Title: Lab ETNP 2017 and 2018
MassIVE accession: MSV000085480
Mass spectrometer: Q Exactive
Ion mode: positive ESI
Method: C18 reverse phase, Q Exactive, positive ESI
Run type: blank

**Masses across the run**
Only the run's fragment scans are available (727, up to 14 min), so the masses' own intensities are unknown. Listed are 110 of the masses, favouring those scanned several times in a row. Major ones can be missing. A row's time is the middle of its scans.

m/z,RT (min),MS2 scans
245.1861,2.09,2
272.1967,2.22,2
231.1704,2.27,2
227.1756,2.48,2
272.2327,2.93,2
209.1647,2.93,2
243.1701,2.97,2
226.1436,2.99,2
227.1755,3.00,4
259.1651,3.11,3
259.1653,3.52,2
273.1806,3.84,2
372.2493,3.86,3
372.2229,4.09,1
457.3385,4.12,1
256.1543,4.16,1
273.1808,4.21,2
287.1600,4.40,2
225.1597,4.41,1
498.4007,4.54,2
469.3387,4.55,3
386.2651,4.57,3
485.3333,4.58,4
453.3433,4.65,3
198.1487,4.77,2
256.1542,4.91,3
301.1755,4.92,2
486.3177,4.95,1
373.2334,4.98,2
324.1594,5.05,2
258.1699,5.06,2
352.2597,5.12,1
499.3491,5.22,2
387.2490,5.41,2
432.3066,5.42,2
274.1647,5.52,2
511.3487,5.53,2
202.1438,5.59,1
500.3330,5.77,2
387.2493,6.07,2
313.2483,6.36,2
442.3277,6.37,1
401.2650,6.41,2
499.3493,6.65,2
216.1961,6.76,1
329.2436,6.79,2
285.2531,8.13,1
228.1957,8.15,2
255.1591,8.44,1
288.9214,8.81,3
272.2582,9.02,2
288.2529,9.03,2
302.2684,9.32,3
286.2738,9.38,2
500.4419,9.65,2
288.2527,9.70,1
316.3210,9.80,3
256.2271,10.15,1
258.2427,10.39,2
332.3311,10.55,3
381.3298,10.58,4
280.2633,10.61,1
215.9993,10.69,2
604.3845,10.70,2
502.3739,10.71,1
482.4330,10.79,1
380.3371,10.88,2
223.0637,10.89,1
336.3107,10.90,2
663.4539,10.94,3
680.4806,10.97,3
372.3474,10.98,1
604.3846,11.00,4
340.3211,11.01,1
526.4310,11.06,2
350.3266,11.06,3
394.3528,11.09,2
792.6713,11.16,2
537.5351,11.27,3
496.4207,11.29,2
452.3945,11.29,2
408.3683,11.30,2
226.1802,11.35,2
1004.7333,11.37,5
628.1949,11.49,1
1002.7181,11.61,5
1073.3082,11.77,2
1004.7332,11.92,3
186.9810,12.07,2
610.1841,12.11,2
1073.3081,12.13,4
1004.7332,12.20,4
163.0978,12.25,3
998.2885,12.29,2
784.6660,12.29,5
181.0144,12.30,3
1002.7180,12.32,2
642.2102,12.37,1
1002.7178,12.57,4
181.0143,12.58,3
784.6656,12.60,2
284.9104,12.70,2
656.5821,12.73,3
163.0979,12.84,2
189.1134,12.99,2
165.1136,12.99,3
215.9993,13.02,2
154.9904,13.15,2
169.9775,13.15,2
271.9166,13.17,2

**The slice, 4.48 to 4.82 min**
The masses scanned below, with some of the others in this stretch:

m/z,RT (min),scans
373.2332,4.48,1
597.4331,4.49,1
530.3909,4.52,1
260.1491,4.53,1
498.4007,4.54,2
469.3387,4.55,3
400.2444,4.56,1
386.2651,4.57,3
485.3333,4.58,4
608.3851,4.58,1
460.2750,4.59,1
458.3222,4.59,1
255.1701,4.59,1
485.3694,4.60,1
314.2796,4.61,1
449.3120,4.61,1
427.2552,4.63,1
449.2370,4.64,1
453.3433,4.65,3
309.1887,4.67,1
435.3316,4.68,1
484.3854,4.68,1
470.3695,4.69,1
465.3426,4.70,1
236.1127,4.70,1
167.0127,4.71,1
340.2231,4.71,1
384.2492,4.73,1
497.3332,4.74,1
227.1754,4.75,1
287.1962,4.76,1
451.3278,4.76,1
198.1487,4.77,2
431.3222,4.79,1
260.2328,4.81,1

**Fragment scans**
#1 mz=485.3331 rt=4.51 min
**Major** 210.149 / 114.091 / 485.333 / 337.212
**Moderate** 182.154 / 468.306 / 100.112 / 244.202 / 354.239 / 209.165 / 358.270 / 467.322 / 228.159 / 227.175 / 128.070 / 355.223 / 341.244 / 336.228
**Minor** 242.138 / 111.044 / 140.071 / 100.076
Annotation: Composition C24H45N4O6+; not identified further. Likely class: Fatty Acyls.
Peaks:
- 100.076 C5H10NO+
- 100.112 C6H14N+
- 111.044 C6H7O2+
- 114.091 C6H12NO+
- 128.070 C6H10NO2+
- 140.071 C7H10NO2+
- 182.154 C11H20NO+
- 209.165 C12H21N2O+
- 210.149 C12H20NO2+
- 227.175 C12H23N2O2+
- 228.159 C12H22NO3+
- 242.138 C12H20NO4+
- 244.202 C12H26N3O2+
- 336.228 C18H30N3O3+
- 337.212 C18H29N2O4+
- 341.244 C18H33N2O4+
- 354.239 C18H32N3O4+
- 355.223 C18H31N2O5+
- 358.270 C18H36N3O4+
- 467.322 C24H43N4O5+ (H2O lost)
- 468.306 C24H42N3O6+ (NH3 lost)
- 485.333 precursor

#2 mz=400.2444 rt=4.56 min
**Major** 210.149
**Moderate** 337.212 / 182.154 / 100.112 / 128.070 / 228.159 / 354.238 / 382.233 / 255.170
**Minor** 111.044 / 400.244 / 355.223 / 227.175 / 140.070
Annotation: C19H34N3O6+; most likely C19H33N3O6 as [M+H]+. No structure assigned.
Peaks:
- 100.112 C6H14N+
- 111.044 C6H7O2+
- 128.070 C6H10NO2+
- 140.070 C7H10NO2+
- 182.154 C11H20NO+
- 210.149 C12H20NO2+
- 227.175 C12H23N2O2+
- 228.159 C12H22NO3+
- 255.170 C13H23N2O3+
- 337.212 C18H29N2O4+ (CH5NO2 lost)
- 354.238 C18H32N3O4+ (CH2O2 lost)
- 355.223 C18H31N2O5+ (CH3NO lost)
- 382.233 C19H32N3O5+ (H2O lost)
- 400.244 precursor

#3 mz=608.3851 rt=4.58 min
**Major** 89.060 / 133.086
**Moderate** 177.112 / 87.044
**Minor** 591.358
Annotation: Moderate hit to HO-PEG13-OH, OCCOCCOCCOCCOCCOCCOCCOCCOCCOCCOCCOCCOCCO; C26H54O14 as [M+NH4]+. The formula is firmer than the structure.
Peaks:
- 87.044 C4H7O2+
- 89.060 C4H9O2+
- 133.086 C6H13O3+
- 177.112 C8H17O4+

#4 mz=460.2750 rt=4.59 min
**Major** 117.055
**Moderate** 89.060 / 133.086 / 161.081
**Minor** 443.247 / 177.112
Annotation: [M+NH4]+ of C19H38O11, probably COC(=O)COCCOCCOCCOCCOCCOCCOCCOCCO. Likely class: Carboxylic acids and derivatives.
Peaks:
- 89.060 C4H9O2+
- 117.055 C5H9O3+
- 133.086 C6H13O3+
- 161.081 C7H13O4+
- 177.112 C8H17O4+
- 443.247 C19H39O11+ (NH3 lost)
Possible structures for C19H38O11 [M+NH4]+ (probability):
- COC(=O)COCCOCCOCCOCCOCCOCCOCCOCCO (0.74)
- O=C(O)CCOCCOCCOCCOCCOCCOCCOCCOCCO (0.05)
- something else (0.21)

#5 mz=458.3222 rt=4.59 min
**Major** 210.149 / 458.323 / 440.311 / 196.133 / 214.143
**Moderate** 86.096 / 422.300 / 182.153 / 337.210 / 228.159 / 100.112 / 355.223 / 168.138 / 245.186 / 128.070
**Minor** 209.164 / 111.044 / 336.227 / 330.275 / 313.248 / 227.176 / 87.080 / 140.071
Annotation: C23H44N3O6+; most likely C23H43N3O6 as [M+H]+. No structure assigned.
Peaks:
- 86.096 C5H12N+
- 87.080 C5H11O+
- 100.112 C6H14N+
- 111.044 C6H7O2+
- 128.070 C6H10NO2+
- 140.071 C7H10NO2+
- 168.138 C10H18NO+
- 182.153 C11H20NO+
- 196.133 C11H18NO2+
- 209.164 C12H21N2O+
- 210.149 C12H20NO2+
- 214.143 C11H20NO3+
- 227.176 C12H23N2O2+
- 228.159 C12H22NO3+
- 245.186 C12H25N2O3+
- 313.248 C17H33N2O3+
- 330.275 C17H36N3O3+
- 355.223 C18H31N2O5+
- 422.300 C23H40N3O4+ (2 H2O lost)
- 440.311 C23H42N3O5+ (H2O lost)
- 458.323 precursor

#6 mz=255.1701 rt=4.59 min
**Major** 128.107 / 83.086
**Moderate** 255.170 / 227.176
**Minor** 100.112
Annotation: Composition C13H23N2O3+; not identified further.
Peaks:
- 83.086 C6H11+
- 100.112 C6H14N+
- 128.107 C7H14NO+
- 227.176 C12H23N2O2+ (CO lost)
- 255.170 precursor

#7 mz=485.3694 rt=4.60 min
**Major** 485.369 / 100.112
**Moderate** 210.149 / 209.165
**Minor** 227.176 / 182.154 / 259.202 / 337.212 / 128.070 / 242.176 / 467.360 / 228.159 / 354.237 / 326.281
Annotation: C25H49N4O5+; most likely C25H48N4O5 as [M+H]+. No structure assigned. Likely class: Carboxylic acids and derivatives.
Peaks:
- 100.112 C6H14N+
- 128.070 C6H10NO2+
- 182.154 C11H20NO+
- 209.165 C12H21N2O+
- 210.149 C12H20NO2+
- 227.176 C12H23N2O2+
- 228.159 C12H22NO3+
- 259.202 C13H27N2O3+
- 326.281 C18H36N3O2+
- 354.237 C18H32N3O4+
- 467.360 C25H47N4O4+ (H2O lost)
- 485.369 precursor

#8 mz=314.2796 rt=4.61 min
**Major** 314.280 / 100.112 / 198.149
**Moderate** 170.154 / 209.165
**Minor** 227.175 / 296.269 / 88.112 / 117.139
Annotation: C17H36N3O2+; most likely C17H35N3O2 as [M+H]+. No structure assigned.
Peaks:
- 88.112 C5H14N+
- 100.112 C6H14N+
- 117.139 C6H17N2+
- 170.154 C10H20NO+
- 198.149 C11H20NO2+
- 227.175 C12H23N2O2+ (C5H13N lost)
- 296.269 C17H34N3O+ (H2O lost)
- 314.280 precursor
Possible structures for C17H35N3O2 [M+H]+ (probability):
- CCCCCNC(=O)CCCCC(=O)NCCCCCCN (in silico) (0.20)
- something else (0.80)

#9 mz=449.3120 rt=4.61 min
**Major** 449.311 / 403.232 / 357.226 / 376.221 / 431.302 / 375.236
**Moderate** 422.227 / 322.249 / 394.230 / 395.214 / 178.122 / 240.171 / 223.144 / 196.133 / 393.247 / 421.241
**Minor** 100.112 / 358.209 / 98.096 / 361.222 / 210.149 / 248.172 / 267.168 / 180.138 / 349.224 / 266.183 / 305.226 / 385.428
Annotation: Composition C24H41N4O4+; not identified further. A better scan would help confirm this.

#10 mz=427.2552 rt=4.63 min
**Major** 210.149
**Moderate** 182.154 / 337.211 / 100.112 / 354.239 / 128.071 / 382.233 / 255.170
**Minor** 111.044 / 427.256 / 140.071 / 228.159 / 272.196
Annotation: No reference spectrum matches. Formula candidates: C20H35N4O6+, score 0.51. The first would be C20H34N4O6 as [M+H]+. If C20H35N4O6+: peaks explained: 382.233 C19H32N3O5+, 354.239 C18H32N3O4+, 337.211 C18H29N2O4+, 272.196 C13H26N3O3+, 255.170 C13H23N2O3+, 228.159 C12H22NO3+, 210.149 C12H20NO2+, 182.154 C11H20NO+, 140.071 C7H10NO2+, 128.071 C6H10NO2+, 111.044 C6H7O2+, 100.112 C6H14N+. Losses from the precursor: CH3NO to 382.233.

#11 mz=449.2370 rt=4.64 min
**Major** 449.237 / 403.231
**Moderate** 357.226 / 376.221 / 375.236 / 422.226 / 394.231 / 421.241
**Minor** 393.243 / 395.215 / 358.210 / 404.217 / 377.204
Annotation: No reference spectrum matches. Formula candidates: C20H34N4NaO6+, score 0.15. Losses from the precursor: HCN to 422.226, CO to 421.241, CH2O2 to 403.231, C2H2O3 to 375.236.

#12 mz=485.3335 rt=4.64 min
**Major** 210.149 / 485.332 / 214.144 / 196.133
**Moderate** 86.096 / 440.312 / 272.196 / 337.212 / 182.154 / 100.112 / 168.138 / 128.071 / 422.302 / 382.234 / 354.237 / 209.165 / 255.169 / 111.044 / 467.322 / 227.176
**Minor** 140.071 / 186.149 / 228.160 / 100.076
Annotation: C24H45N4O6+; most likely C24H44N4O6 as [M+H]+. No structure assigned.
Peaks:
- 86.096 C5H12N+
- 100.076 C5H10NO+
- 100.112 C6H14N+
- 111.044 C6H7O2+
- 128.071 C6H10NO2+
- 140.071 C7H10NO2+
- 168.138 C10H18NO+
- 182.154 C11H20NO+
- 186.149 C10H20NO2+
- 196.133 C11H18NO2+
- 209.165 C12H21N2O+
- 210.149 C12H20NO2+
- 214.144 C11H20NO3+
- 227.176 C12H23N2O2+
- 228.160 C12H22NO3+
- 255.169 C13H23N2O3+
- 272.196 C13H26N3O3+
- 337.212 C18H29N2O4+
- 382.234 C19H32N3O5+
- 422.302 C23H40N3O4+ (CH5NO2 lost)
- 440.312 C23H42N3O5+ (CH3NO lost)
- 467.322 C24H43N4O5+ (H2O lost)
- 485.332 precursor

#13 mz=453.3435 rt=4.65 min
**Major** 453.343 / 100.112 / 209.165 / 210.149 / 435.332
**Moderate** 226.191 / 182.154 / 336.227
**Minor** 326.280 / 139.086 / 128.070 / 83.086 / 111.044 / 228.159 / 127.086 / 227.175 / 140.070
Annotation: Composition C24H45N4O4+; not identified further. Likely class: Lactams.
Peaks:
- 83.086 C6H11+
- 100.112 C6H14N+
- 111.044 C6H7O2+
- 127.086 C6H11N2O+
- 128.070 C6H10NO2+
- 139.086 C7H11N2O+
- 140.070 C7H10NO2+
- 182.154 C11H20NO+
- 209.165 C12H21N2O+
- 210.149 C12H20NO2+
- 226.191 C12H24N3O+
- 227.175 C12H23N2O2+
- 228.159 C12H22NO3+
- 326.280 C18H36N3O2+
- 336.227 C18H30N3O3+
- 435.332 C24H43N4O3+ (H2O lost)
- 453.343 precursor

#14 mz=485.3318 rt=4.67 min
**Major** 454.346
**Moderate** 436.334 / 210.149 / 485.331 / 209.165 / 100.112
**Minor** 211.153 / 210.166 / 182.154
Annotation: Best ion formula, uncertain: C24H45N4O6+. A better scan would help confirm this. Much of the strong signal is not assigned to this ion.

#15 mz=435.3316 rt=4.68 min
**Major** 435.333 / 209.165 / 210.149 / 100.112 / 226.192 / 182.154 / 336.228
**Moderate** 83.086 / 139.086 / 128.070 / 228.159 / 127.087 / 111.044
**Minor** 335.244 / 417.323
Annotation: C24H43N4O3+; most likely C24H42N4O3 as [M+H]+. No structure assigned.
Peaks:
- 83.086 C6H11+
- 100.112 C6H14N+
- 111.044 C6H7O2+
- 127.087 C6H11N2O+
- 128.070 C6H10NO2+
- 139.086 C7H11N2O+
- 182.154 C11H20NO+
- 209.165 C12H21N2O+
- 210.149 C12H20NO2+
- 226.192 C12H24N3O+
- 228.159 C12H22NO3+
- 335.244 C18H31N4O2+
- 336.228 C18H30N3O3+ (C6H13N lost)
- 417.323 C24H41N4O2+ (H2O lost)
- 435.333 precursor

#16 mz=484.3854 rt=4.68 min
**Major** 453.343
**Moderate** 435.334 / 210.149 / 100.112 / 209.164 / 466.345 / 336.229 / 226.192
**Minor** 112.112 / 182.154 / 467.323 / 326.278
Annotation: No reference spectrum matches. No formula scored well. Losses from the precursor: CH5N to 453.343. Low-mass fragments fit 112.112 C7H14N+, 100.112 C6H14N+.

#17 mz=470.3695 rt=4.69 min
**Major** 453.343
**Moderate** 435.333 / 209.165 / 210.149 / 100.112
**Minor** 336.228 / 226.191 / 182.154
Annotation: Tentatively O=C1CCCCC(=O)NCCCCCCNC(=O)CCCCC(=O)NCCCCCCN1 (C24H44N4O4, [M+NH4]+). Likely class: Lactams.
Peaks:
- 100.112 C6H14N+
- 182.154 C11H20NO+
- 209.165 C12H21N2O+
- 210.149 C12H20NO2+
- 226.191 C12H24N3O+
- 435.333 C24H43N4O3+ (H2O + NH3 lost)
- 453.343 C24H45N4O4+ (NH3 lost)
Possible structures for C24H44N4O4 [M+NH4]+ (probability):
- O=C1CCCCC(=O)NCCCCCCNC(=O)CCCCC(=O)NCCCCCCN1 (0.68)
- something else (0.32)

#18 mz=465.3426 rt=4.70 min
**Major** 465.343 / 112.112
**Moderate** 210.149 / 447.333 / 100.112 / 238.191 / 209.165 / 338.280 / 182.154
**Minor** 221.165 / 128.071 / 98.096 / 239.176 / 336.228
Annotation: Composition C25H45N4O4+; not identified further.
Peaks:
- 98.096 C6H12N+
- 100.112 C6H14N+
- 112.112 C7H14N+
- 128.071 C6H10NO2+
- 182.154 C11H20NO+
- 209.165 C12H21N2O+
- 210.149 C12H20NO2+
- 221.165 C13H21N2O+
- 238.191 C13H24N3O+
- 239.176 C13H23N2O2+
- 336.228 C18H30N3O3+
- 338.280 C19H36N3O2+
- 447.333 C25H43N4O3+ (H2O lost)
- 465.343 precursor

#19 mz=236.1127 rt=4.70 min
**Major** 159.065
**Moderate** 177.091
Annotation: Composition C9H18NO6+; not identified further.
Peaks:
- 159.065 C7H11O4+ (C2H7NO2 lost)
Possible structures for C9H14O6 [M+NH4]+ (probability):
- triacetin, CC(=O)OCC(COC(C)=O)OC(C)=O (0.32)
- something else (0.68)

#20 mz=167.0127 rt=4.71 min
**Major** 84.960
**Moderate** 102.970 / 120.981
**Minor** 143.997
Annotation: Reads as inorganic or metal-containing ion.

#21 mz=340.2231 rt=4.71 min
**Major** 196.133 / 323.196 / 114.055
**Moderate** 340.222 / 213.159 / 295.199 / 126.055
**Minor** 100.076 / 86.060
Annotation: Best ion formula, uncertain: C17H30N3O4+.
Peaks:
- 86.060 C4H8NO+
- 100.076 C5H10NO+
- 114.055 C5H8NO2+
- 126.055 C6H8NO2+
- 196.133 C11H18NO2+
- 213.159 C11H21N2O2+
- 323.196 C17H27N2O4+ (NH3 lost)
- 340.222 precursor

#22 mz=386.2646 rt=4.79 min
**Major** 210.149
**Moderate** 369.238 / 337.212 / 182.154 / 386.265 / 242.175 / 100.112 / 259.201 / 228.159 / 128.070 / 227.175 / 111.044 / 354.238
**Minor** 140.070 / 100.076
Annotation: Composition C19H36N3O5+; not identified further.
Peaks:
- 100.076 C5H10NO+
- 100.112 C6H14N+
- 111.044 C6H7O2+
- 128.070 C6H10NO2+
- 140.070 C7H10NO2+
- 182.154 C11H20NO+
- 210.149 C12H20NO2+
- 227.175 C12H23N2O2+
- 228.159 C12H22NO3+
- 242.175 C13H24NO3+
- 259.201 C13H27N2O3+
- 337.212 C18H29N2O4+
- 354.238 C18H32N3O4+ (CH4O lost)
- 369.238 C19H33N2O5+ (NH3 lost)
- 386.265 precursor

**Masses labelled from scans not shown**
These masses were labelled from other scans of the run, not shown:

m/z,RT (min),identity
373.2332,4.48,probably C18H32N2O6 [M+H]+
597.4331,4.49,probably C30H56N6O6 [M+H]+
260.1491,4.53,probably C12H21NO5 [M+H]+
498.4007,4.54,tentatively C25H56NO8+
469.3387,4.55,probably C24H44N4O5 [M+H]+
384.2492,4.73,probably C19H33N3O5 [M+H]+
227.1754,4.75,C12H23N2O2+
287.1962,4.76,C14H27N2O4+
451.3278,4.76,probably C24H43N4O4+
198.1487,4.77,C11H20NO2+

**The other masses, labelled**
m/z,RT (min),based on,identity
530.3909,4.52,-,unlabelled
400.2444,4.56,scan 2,probably C19H33N3O6 [M+H]+
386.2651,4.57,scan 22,C19H36N3O5+
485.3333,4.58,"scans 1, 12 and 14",probably C24H44N4O6 [M+H]+
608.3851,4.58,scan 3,"tentatively HO-PEG13-OH or an isomer, C26H54O14 [M+NH4]+, usually a lab contaminant"
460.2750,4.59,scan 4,"likely COC(=O)COCCOCCOCCOCCOCCOCCOCCOCCO, C19H38O11 [M+NH4]+, usually a lab contaminant"
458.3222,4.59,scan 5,probably C23H43N3O6 [M+H]+
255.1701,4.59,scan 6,C13H23N2O3+
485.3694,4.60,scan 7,probably C25H48N4O5 [M+H]+
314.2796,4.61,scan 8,probably C17H35N3O2 [M+H]+
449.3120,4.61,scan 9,probably C24H41N4O4+
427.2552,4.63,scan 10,unlabelled
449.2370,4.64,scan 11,unlabelled
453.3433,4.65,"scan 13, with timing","probably [M+H]+ of the molecule that gives 470.3695 (tentatively O=C1CCCCC(=O)NCCCCCCNC(=O)CCCCC(=O)NCCCCCCN1), usually a lab contaminant"
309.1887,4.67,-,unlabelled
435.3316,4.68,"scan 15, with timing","probably [M+H-H2O]+ of the molecule that gives 470.3695 (tentatively O=C1CCCCC(=O)NCCCCCCNC(=O)CCCCC(=O)NCCCCCCN1), usually a lab contaminant"
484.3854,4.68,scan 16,unlabelled
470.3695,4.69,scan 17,"tentatively O=C1CCCCC(=O)NCCCCCCNC(=O)CCCCC(=O)NCCCCCCN1, C24H44N4O4 [M+NH4]+, usually a lab contaminant"
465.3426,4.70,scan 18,C25H45N4O4+
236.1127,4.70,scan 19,C9H18NO6+
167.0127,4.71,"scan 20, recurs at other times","probably an inorganic or metal-containing ion (perhaps background, or a peak's tail)"
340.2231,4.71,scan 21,tentatively C17H30N3O4+
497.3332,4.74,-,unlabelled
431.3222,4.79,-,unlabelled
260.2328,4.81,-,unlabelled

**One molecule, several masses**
- At 4.69 min, 3 masses probably come from one molecule, tentatively O=C1CCCCC(=O)NCCCCCCNC(=O)CCCCC(=O)NCCCCCCN1 (C24H44N4O4), usually a lab contaminant: 470.3695 [M+NH4]+, 453.3433 [M+H]+ and 435.3316 [M+H-H2O]+.